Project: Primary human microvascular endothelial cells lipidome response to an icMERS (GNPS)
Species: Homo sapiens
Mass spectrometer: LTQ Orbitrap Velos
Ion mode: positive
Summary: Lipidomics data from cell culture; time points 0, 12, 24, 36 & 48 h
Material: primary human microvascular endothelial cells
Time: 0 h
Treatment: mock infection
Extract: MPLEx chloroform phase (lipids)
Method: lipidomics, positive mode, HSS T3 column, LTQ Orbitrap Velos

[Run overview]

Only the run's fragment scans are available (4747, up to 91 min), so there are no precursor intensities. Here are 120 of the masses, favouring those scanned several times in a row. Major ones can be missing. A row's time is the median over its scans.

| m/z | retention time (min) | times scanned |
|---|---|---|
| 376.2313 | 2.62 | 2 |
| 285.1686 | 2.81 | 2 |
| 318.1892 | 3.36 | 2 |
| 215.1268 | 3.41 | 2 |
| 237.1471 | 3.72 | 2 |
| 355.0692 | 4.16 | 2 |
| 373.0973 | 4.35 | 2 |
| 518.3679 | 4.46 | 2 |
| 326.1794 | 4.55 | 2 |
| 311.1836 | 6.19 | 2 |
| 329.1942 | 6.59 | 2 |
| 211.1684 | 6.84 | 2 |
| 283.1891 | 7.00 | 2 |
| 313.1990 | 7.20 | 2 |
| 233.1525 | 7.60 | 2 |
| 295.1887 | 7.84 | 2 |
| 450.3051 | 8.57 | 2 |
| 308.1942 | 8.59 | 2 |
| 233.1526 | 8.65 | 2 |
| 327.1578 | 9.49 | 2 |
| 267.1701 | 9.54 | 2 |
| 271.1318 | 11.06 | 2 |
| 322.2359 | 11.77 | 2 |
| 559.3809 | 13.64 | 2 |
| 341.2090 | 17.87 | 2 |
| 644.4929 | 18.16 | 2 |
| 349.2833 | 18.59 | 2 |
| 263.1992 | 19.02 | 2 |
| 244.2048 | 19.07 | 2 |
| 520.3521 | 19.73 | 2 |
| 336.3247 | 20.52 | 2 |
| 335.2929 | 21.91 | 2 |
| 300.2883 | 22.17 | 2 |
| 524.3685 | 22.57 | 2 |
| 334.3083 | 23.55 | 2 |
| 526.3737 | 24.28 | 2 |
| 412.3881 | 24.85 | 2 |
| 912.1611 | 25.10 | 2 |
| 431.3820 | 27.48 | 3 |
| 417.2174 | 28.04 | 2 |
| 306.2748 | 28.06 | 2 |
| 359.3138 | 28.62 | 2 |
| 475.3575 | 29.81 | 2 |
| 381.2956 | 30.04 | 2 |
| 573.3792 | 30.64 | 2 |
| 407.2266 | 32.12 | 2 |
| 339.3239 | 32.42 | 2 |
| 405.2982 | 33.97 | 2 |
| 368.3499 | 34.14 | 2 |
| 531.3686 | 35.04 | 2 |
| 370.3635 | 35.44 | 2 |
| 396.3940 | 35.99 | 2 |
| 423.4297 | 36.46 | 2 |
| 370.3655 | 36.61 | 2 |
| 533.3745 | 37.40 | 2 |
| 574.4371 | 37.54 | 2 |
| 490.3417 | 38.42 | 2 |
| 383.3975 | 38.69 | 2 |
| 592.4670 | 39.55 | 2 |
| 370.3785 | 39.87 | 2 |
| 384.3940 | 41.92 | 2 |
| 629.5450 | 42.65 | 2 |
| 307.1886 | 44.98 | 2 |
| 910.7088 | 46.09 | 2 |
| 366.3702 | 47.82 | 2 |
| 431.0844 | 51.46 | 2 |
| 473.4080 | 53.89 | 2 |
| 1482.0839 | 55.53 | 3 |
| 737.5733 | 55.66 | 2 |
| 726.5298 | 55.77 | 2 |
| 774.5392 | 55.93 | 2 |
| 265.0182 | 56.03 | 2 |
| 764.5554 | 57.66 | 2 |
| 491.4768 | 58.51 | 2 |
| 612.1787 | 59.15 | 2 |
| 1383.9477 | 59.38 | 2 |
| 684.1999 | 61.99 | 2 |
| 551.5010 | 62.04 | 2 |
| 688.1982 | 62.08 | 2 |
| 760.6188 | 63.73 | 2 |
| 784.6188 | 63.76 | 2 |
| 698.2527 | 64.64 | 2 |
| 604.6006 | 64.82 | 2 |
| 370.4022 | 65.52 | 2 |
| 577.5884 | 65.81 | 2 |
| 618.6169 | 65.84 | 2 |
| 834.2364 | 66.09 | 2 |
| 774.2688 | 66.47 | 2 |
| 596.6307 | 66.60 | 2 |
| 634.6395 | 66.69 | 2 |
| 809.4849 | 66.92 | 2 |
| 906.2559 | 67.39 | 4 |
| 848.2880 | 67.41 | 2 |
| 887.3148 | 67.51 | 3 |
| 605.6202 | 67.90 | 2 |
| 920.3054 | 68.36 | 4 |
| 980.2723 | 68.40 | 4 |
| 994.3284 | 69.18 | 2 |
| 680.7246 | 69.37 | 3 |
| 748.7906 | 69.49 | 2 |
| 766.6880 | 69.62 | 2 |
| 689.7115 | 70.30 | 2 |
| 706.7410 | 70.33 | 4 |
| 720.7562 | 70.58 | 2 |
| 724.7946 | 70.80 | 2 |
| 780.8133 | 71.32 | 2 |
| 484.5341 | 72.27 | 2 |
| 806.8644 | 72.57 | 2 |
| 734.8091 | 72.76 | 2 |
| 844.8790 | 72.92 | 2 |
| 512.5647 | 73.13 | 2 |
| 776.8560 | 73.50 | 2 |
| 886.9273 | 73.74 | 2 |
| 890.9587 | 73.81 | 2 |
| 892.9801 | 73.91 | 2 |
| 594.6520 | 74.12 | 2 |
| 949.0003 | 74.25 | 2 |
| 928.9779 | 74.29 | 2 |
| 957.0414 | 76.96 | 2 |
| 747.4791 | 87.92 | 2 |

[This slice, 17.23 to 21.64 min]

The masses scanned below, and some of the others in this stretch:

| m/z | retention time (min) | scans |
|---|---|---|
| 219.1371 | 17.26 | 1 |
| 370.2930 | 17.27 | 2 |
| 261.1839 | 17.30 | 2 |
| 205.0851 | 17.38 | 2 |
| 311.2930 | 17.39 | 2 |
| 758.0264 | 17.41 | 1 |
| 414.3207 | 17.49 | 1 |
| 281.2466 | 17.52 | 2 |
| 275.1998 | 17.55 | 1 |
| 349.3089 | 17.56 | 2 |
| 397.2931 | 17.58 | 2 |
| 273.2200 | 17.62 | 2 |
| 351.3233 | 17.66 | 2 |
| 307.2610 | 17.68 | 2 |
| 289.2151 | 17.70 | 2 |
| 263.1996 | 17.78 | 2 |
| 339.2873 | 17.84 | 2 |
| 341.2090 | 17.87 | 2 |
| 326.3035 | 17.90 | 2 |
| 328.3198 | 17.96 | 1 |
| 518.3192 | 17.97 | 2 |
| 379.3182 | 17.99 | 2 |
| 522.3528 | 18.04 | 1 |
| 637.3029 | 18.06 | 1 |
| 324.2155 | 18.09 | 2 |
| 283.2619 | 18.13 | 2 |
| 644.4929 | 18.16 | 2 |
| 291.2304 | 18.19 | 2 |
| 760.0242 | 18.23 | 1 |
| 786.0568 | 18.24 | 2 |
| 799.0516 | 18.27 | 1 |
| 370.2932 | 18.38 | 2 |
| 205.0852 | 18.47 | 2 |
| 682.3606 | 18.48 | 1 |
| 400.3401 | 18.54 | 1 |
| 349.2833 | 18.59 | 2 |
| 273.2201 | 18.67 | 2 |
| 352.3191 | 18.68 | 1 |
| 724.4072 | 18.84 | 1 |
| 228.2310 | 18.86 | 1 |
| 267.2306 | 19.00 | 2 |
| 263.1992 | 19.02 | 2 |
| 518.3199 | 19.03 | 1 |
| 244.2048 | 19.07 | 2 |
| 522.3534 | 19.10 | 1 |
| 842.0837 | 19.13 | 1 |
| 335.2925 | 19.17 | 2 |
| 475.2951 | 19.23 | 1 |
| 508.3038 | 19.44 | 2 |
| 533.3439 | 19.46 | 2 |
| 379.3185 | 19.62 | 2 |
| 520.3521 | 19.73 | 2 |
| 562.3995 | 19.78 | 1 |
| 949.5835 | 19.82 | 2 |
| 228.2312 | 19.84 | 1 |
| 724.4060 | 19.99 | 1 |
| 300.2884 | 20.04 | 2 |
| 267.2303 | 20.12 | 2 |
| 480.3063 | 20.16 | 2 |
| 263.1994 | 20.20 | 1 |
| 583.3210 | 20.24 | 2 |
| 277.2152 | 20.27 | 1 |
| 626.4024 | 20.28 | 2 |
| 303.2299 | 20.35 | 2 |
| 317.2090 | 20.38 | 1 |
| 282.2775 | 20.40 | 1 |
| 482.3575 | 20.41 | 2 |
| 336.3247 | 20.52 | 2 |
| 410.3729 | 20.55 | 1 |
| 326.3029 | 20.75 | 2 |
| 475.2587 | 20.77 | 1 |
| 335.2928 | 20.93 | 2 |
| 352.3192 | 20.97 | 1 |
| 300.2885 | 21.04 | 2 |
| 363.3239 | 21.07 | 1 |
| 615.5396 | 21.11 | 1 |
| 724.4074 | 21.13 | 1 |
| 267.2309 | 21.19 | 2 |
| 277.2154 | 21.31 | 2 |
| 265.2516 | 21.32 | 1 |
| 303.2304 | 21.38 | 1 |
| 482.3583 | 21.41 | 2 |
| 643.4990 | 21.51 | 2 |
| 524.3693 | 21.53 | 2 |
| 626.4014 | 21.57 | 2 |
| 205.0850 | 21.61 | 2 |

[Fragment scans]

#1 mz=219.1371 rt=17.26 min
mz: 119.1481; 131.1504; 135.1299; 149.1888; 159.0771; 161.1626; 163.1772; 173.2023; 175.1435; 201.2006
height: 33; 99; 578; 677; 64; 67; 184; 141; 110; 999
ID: Composition C14H19O2+; not identified further. This scan alone may not settle the call. Some main peaks are unassigned, so the spectrum may be mixed.

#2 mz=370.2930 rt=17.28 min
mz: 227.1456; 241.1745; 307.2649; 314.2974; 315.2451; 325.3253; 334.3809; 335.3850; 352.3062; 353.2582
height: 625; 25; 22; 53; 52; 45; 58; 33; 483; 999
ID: Ion formula probably C21H40NO4+. This scan alone may not settle the call.

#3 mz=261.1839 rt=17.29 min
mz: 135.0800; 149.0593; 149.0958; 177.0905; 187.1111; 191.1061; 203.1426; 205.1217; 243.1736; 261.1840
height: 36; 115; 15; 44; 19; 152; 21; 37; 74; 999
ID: Ion C17H25O2+, likely [M+H]+ of C17H24O2; structure open.
Annotated peaks:
  135.0800 C9H11O+ (loss of C8H14O)
  149.0593 C9H9O2+ (loss of C8H16)
  149.0958 C10H13O+ (loss of C7H12O)
  177.0905 C11H13O2+ (loss of C6H12)
  187.1111 C13H15O+ (loss of C4H10O)
  191.1061 C12H15O2+ (loss of C5H10)
  203.1426 C14H19O+ (loss of C3H6O)
  205.1217 C13H17O2+ (loss of C4H8)
  243.1736 C17H23O+ (loss of H2O)
  261.1840 C17H25O2+ precursor

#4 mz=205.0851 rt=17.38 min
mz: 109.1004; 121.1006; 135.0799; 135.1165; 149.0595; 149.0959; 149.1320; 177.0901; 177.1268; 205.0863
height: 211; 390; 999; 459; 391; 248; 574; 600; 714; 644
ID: Ion formula probably C12H13O3+.
Annotated peaks:
  121.1006 C9H13+ (loss of C3O3)
  135.0799 C9H11O+ (loss of C3H2O2)
  149.0595 C9H9O2+ (loss of C3H4O)
  149.0959 C10H13O+ (loss of C2O2)
  177.0901 C11H13O2+ (loss of CO)
  205.0863 C12H13O3+ precursor

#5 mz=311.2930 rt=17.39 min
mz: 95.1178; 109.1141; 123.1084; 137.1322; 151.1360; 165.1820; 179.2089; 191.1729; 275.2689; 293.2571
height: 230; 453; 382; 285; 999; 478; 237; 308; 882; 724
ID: Ion formula probably C20H39O2+. Some main peaks are unassigned, so the spectrum may be mixed.

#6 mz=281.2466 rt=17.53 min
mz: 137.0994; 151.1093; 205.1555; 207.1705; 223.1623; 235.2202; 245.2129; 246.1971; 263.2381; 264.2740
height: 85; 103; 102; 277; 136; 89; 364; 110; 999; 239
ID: Composition C18H33O2+; not identified further. This scan alone may not settle the call.

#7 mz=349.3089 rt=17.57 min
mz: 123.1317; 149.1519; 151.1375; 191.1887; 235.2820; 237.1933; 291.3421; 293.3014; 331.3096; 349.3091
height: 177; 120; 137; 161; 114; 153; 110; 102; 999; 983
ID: Composition C23H41O2+; not identified further. This scan alone may not settle the call. Some main peaks are unassigned, so the spectrum may be mixed.

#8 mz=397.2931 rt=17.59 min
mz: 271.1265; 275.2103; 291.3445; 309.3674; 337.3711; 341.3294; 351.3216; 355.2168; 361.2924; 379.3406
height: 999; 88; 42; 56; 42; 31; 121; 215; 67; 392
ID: Composition C23H41O5+; not identified further. This scan alone may not settle the call. Some main peaks are unassigned, so the spectrum may be mixed.

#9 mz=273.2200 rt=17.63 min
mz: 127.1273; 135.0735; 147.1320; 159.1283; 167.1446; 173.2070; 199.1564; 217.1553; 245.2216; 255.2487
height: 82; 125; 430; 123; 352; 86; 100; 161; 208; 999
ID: Composition C19H29O+; not identified further. This scan alone may not settle the call. Some main peaks are unassigned, so the spectrum may be mixed.

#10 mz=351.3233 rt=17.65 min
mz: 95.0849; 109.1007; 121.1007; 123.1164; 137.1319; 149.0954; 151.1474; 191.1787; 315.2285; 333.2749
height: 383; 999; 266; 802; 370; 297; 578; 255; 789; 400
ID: Ion C23H43O2+, likely [M+H]+ of C23H42O2; structure open.
Annotated peaks:
  95.0849 C7H11+
  109.1007 C8H13+
  121.1007 C9H13+
  123.1164 C9H15+
  137.1319 C10H17+
  149.0954 C10H13O+
  151.1474 C11H19+
  191.1787 C14H23+ (loss of C9H20O2)

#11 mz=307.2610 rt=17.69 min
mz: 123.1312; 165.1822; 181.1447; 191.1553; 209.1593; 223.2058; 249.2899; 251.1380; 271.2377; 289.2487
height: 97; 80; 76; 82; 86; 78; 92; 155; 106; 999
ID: Ion formula probably C20H35O2+.

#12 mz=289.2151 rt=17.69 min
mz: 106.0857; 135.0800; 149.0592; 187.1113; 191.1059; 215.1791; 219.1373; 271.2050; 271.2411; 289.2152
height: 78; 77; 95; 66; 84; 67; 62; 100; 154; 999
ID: Composition C19H29O2+; not identified further.
Annotated peaks:
  135.0800 C9H11O+ (loss of C10H18O)
  149.0592 C9H9O2+ (loss of C10H20)
  187.1113 C13H15O+ (loss of C6H14O)
  191.1059 C12H15O2+ (loss of C7H14)
  215.1791 C16H23+ (loss of C3H6O2)
  219.1373 C14H19O2+ (loss of C5H10)
  271.2050 C19H27O+ (loss of H2O)
  289.2152 C19H29O2+ precursor

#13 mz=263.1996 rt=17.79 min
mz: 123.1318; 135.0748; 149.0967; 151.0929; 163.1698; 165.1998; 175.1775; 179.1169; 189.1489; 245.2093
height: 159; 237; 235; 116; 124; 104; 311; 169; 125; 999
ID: Composition C17H27O2+; not identified further. This scan alone may not settle the call. Some main peaks are unassigned, so the spectrum may be mixed.

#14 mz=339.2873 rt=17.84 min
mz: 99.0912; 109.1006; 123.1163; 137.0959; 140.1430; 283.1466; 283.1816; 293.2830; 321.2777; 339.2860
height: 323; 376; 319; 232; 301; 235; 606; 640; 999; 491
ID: Ion C21H39O3+, likely [M+H]+ of C21H38O3; structure open.
Annotated peaks:
  109.1006 C8H13+
  123.1163 C9H15+
  137.0959 C9H13O+
  293.2830 C20H37O+ (loss of CH2O2)
  321.2777 C21H37O2+ (loss of H2O)
  339.2860 C21H39O3+ precursor

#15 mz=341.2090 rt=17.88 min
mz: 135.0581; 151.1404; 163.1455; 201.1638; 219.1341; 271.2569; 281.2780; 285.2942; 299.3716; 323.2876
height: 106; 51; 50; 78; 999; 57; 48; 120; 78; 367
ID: Composition C22H29O3+; not identified further. This scan alone may not settle the call. Some main peaks are unassigned, so the spectrum may be mixed.

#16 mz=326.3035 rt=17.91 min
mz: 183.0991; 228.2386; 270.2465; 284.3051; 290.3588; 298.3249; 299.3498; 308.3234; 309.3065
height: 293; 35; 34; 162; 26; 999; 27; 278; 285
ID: Composition C20H40NO2+; not identified further. This scan alone may not settle the call. Some main peaks are unassigned, so the spectrum may be mixed.

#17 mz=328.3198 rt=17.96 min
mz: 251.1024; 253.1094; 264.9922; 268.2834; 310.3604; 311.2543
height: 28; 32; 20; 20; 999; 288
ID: Composition C20H42NO2+; not identified further. Some main peaks are unassigned, so the spectrum may be mixed.

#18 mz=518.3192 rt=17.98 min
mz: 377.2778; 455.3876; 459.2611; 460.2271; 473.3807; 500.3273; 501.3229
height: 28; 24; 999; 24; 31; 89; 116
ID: Composition C24H50NNaO7P+; not identified further. This scan alone may not settle the call. Some main peaks are unassigned, so the spectrum may be mixed.

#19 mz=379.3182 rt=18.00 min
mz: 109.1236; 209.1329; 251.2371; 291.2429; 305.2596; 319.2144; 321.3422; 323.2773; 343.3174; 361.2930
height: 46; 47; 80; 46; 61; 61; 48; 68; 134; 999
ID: Composition C24H43O3+; not identified further. This scan alone may not settle the call. Some main peaks are unassigned, so the spectrum may be mixed.

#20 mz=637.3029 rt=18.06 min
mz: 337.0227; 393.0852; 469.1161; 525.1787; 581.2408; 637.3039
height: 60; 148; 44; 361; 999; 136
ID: Losses from the precursor: C4H8 to 581.2408. Formula candidates: C29H49O15+ 0.86. Top candidate: [M+H]+ of C29H48O15. If C29H49O15+: assigned product ions: 581.2408 C25H41O15+, 525.1787 C21H33O15+, 469.1161 C17H25O15+, 393.0852 C11H21O15+.

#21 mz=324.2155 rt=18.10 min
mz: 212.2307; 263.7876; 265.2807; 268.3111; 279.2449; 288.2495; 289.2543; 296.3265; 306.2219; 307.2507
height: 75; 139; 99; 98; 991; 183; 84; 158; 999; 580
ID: Ion formula probably C18H30NO4+. Some main peaks are unassigned, so the spectrum may be mixed.

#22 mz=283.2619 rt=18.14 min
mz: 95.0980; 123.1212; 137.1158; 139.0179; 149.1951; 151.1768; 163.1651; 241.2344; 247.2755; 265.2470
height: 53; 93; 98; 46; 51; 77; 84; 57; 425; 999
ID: Ion C18H35O2+, likely [M+H]+ of C18H34O2; structure open. Some main peaks are unassigned, so the spectrum may be mixed.

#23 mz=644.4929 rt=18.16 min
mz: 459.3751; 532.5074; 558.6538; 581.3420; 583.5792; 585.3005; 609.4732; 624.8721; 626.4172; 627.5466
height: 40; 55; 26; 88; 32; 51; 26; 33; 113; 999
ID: Ion formula probably C32H70NO11+. This scan alone may not settle the call. Some main peaks are unassigned, so the spectrum may be mixed.

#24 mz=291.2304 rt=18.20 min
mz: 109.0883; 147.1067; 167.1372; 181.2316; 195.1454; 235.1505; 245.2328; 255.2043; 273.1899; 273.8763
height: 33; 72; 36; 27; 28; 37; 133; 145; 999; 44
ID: Composition C19H31O2+; not identified further. This scan alone may not settle the call. Some main peaks are unassigned, so the spectrum may be mixed.

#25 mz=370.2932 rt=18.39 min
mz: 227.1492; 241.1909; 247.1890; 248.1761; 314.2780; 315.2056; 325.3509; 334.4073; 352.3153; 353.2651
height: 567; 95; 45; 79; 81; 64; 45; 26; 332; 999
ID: Composition C21H40NO4+; not identified further. This scan alone may not settle the call.

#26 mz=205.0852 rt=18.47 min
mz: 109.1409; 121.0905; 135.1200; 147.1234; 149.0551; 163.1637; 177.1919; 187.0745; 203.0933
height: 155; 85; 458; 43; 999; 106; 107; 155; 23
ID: Composition C12H13O3+; not identified further. This scan alone may not settle the call. Some main peaks are unassigned, so the spectrum may be mixed.

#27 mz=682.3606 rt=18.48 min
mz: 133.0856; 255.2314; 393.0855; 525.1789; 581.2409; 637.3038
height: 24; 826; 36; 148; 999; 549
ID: Losses from the precursor: C2H7N to 637.3038. Formula candidates: C31H56NO15+ 0.84. If C31H56NO15+: fragment formulas: 637.3038 C29H49O15+, 581.2409 C25H41O15+, 525.1789 C21H33O15+, 255.2314 C16H31O2+.

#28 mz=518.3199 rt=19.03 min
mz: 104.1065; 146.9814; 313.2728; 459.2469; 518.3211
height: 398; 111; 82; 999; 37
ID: Likely the lipid LPC 16:0 (C24H50NO7P, [M+Na]+).
Annotated peaks:
  104.1065 C5H14NO+
  146.9814 C2H5NaO4P+
  313.2728 C19H37O3+
  459.2469 C21H41NaO7P+ (loss of C3H9N)
  518.3211 C24H50NNaO7P+ precursor

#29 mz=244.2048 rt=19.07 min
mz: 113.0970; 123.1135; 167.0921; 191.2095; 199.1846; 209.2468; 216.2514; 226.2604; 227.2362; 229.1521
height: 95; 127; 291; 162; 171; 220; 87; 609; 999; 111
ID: Losses from the precursor: CH3NO to 199.1846.

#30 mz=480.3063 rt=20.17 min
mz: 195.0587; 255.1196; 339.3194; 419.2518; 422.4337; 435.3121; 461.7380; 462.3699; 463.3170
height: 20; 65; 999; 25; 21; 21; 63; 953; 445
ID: Composition C23H47NO7P+; not identified further. This scan alone may not settle the call.

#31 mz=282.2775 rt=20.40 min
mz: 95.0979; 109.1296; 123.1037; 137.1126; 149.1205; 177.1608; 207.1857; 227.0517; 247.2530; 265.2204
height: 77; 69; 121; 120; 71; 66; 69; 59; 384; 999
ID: Ion formula probably C18H36NO+. Some main peaks are unassigned, so the spectrum may be mixed.

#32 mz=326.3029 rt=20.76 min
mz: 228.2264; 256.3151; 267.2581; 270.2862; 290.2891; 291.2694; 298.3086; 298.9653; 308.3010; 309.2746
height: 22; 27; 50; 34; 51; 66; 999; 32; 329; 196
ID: Composition C20H40NO2+; not identified further. This scan alone may not settle the call.
Annotated peaks:
  298.3086 C19H40NO+ (loss of CO)

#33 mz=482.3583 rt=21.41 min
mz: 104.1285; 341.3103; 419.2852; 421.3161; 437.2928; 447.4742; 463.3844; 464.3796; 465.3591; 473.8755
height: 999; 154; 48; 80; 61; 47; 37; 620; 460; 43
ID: Composition C24H53NO6P+; not identified further. This scan alone may not settle the call. Some main peaks are unassigned, so the spectrum may be mixed.

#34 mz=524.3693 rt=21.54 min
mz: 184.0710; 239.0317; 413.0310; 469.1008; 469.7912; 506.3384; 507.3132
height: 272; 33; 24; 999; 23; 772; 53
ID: Composition C26H55NO7P+; not identified further. This scan alone may not settle the call.

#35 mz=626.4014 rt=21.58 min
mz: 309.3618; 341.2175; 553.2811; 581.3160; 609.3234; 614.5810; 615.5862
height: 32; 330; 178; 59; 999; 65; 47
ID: Composition C37H56NO7+; not identified further. This scan alone may not settle the call. Some main peaks are unassigned, so the spectrum may be mixed.

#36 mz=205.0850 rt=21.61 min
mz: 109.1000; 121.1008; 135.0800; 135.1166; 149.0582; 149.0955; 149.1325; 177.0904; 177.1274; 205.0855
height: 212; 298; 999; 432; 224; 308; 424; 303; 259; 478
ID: Ion formula probably C12H13O3+.
Annotated peaks:
  121.1008 C9H13+ (loss of C3O3)
  135.0800 C9H11O+ (loss of C3H2O2)
  149.0582 C9H9O2+ (loss of C3H4O)
  149.0955 C10H13O+ (loss of C2O2)
  177.0904 C11H13O2+ (loss of CO)
  205.0855 C12H13O3+ precursor

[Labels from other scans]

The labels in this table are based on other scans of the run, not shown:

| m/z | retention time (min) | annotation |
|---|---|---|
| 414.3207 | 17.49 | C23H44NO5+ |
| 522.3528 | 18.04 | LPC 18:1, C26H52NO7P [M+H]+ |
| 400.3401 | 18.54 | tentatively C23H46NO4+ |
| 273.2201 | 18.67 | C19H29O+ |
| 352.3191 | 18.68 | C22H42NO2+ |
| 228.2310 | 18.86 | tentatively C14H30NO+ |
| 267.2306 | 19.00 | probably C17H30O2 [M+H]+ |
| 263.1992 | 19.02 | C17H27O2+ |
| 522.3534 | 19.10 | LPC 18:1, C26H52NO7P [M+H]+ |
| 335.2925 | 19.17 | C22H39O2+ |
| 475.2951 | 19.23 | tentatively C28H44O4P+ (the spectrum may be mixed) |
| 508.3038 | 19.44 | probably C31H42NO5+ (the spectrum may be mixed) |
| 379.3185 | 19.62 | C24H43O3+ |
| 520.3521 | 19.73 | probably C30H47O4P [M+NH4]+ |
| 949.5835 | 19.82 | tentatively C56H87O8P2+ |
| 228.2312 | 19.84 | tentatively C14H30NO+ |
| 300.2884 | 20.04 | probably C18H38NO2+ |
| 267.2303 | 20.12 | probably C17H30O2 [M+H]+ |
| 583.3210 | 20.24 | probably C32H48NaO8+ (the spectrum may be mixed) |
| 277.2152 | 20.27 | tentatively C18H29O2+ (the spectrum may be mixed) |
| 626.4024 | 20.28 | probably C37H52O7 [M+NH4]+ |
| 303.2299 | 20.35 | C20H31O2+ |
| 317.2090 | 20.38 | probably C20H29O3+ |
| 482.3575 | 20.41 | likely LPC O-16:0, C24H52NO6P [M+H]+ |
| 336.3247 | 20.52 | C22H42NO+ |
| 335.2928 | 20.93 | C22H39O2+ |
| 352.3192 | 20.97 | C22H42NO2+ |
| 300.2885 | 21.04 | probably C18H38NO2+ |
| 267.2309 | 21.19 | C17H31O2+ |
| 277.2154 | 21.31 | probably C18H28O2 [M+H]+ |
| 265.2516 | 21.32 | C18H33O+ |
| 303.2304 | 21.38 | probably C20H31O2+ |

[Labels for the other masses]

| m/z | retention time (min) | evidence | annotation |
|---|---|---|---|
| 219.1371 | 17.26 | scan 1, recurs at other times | probably C14H19O2+ (the spectrum may be mixed) (perhaps background, or a peak's tail) |
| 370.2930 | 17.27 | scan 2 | tentatively C21H40NO4+ |
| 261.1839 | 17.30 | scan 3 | probably C17H24O2 [M+H]+ |
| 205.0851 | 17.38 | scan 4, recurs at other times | tentatively C12H13O3+ (perhaps background, or a peak's tail) |
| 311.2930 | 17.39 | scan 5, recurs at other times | tentatively C20H39O2+ (the spectrum may be mixed) (perhaps background, or a peak's tail) |
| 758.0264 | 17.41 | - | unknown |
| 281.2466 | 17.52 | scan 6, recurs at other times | probably C18H33O2+ (perhaps background, or a peak's tail) |
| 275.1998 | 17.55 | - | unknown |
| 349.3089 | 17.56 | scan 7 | probably C23H41O2+ (the spectrum may be mixed) |
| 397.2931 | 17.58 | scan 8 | probably C23H41O5+ (the spectrum may be mixed) |
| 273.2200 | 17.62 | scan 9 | probably C19H29O+ (the spectrum may be mixed) |
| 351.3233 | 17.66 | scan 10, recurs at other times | probably C23H42O2 [M+H]+ (perhaps background, or a peak's tail) |
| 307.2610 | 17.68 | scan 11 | tentatively C20H35O2+ |
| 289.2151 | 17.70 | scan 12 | C19H29O2+ |
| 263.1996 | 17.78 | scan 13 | probably C17H27O2+ (the spectrum may be mixed) |
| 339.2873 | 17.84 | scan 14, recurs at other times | probably C21H38O3 [M+H]+ (perhaps background, or a peak's tail) |
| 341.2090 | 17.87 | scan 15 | probably C22H29O3+ (the spectrum may be mixed) |
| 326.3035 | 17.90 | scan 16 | probably C20H40NO2+ (the spectrum may be mixed) |
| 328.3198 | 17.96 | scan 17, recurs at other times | probably C20H42NO2+ (the spectrum may be mixed) (perhaps background, or a peak's tail) |
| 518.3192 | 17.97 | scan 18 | probably C24H50NNaO7P+ (the spectrum may be mixed) |
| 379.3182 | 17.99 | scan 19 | probably C24H43O3+ (the spectrum may be mixed) |
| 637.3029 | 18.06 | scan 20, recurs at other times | unknown (perhaps background, or a peak's tail) |
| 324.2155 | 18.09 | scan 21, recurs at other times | tentatively C18H30NO4+ (the spectrum may be mixed) (perhaps background, or a peak's tail) |
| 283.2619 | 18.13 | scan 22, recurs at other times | probably C18H34O2 [M+H]+ (the spectrum may be mixed) (perhaps background, or a peak's tail) |
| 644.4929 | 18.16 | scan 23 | tentatively C32H70NO11+ (the spectrum may be mixed) |
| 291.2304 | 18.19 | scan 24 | probably C19H31O2+ (the spectrum may be mixed) |
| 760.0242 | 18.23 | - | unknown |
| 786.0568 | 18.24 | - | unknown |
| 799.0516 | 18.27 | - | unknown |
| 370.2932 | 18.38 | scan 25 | probably C21H40NO4+ |
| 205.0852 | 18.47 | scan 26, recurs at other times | probably C12H13O3+ (the spectrum may be mixed) (perhaps background, or a peak's tail) |
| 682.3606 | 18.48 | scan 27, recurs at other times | unknown (perhaps background, or a peak's tail) |
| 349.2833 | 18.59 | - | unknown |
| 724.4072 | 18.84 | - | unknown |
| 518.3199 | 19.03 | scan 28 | likely LPC 16:0, C24H50NO7P [M+Na]+ |
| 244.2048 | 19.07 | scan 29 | unknown |
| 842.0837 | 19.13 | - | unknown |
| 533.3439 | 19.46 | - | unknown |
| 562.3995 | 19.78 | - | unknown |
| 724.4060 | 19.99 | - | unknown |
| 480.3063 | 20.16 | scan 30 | probably C23H47NO7P+ |
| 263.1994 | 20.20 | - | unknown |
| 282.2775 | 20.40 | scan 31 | tentatively C18H36NO+ (the spectrum may be mixed) |
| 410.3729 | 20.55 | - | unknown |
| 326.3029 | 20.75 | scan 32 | probably C20H40NO2+ |
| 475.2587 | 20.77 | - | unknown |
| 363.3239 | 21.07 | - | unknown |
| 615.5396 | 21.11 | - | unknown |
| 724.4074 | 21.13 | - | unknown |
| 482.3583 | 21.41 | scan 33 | probably C24H53NO6P+ (the spectrum may be mixed) |
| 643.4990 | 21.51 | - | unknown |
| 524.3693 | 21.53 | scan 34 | probably C26H55NO7P+ |
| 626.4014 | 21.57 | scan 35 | probably C37H56NO7+ (the spectrum may be mixed) |
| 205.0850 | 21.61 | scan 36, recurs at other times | tentatively C12H13O3+ (perhaps background, or a peak's tail) |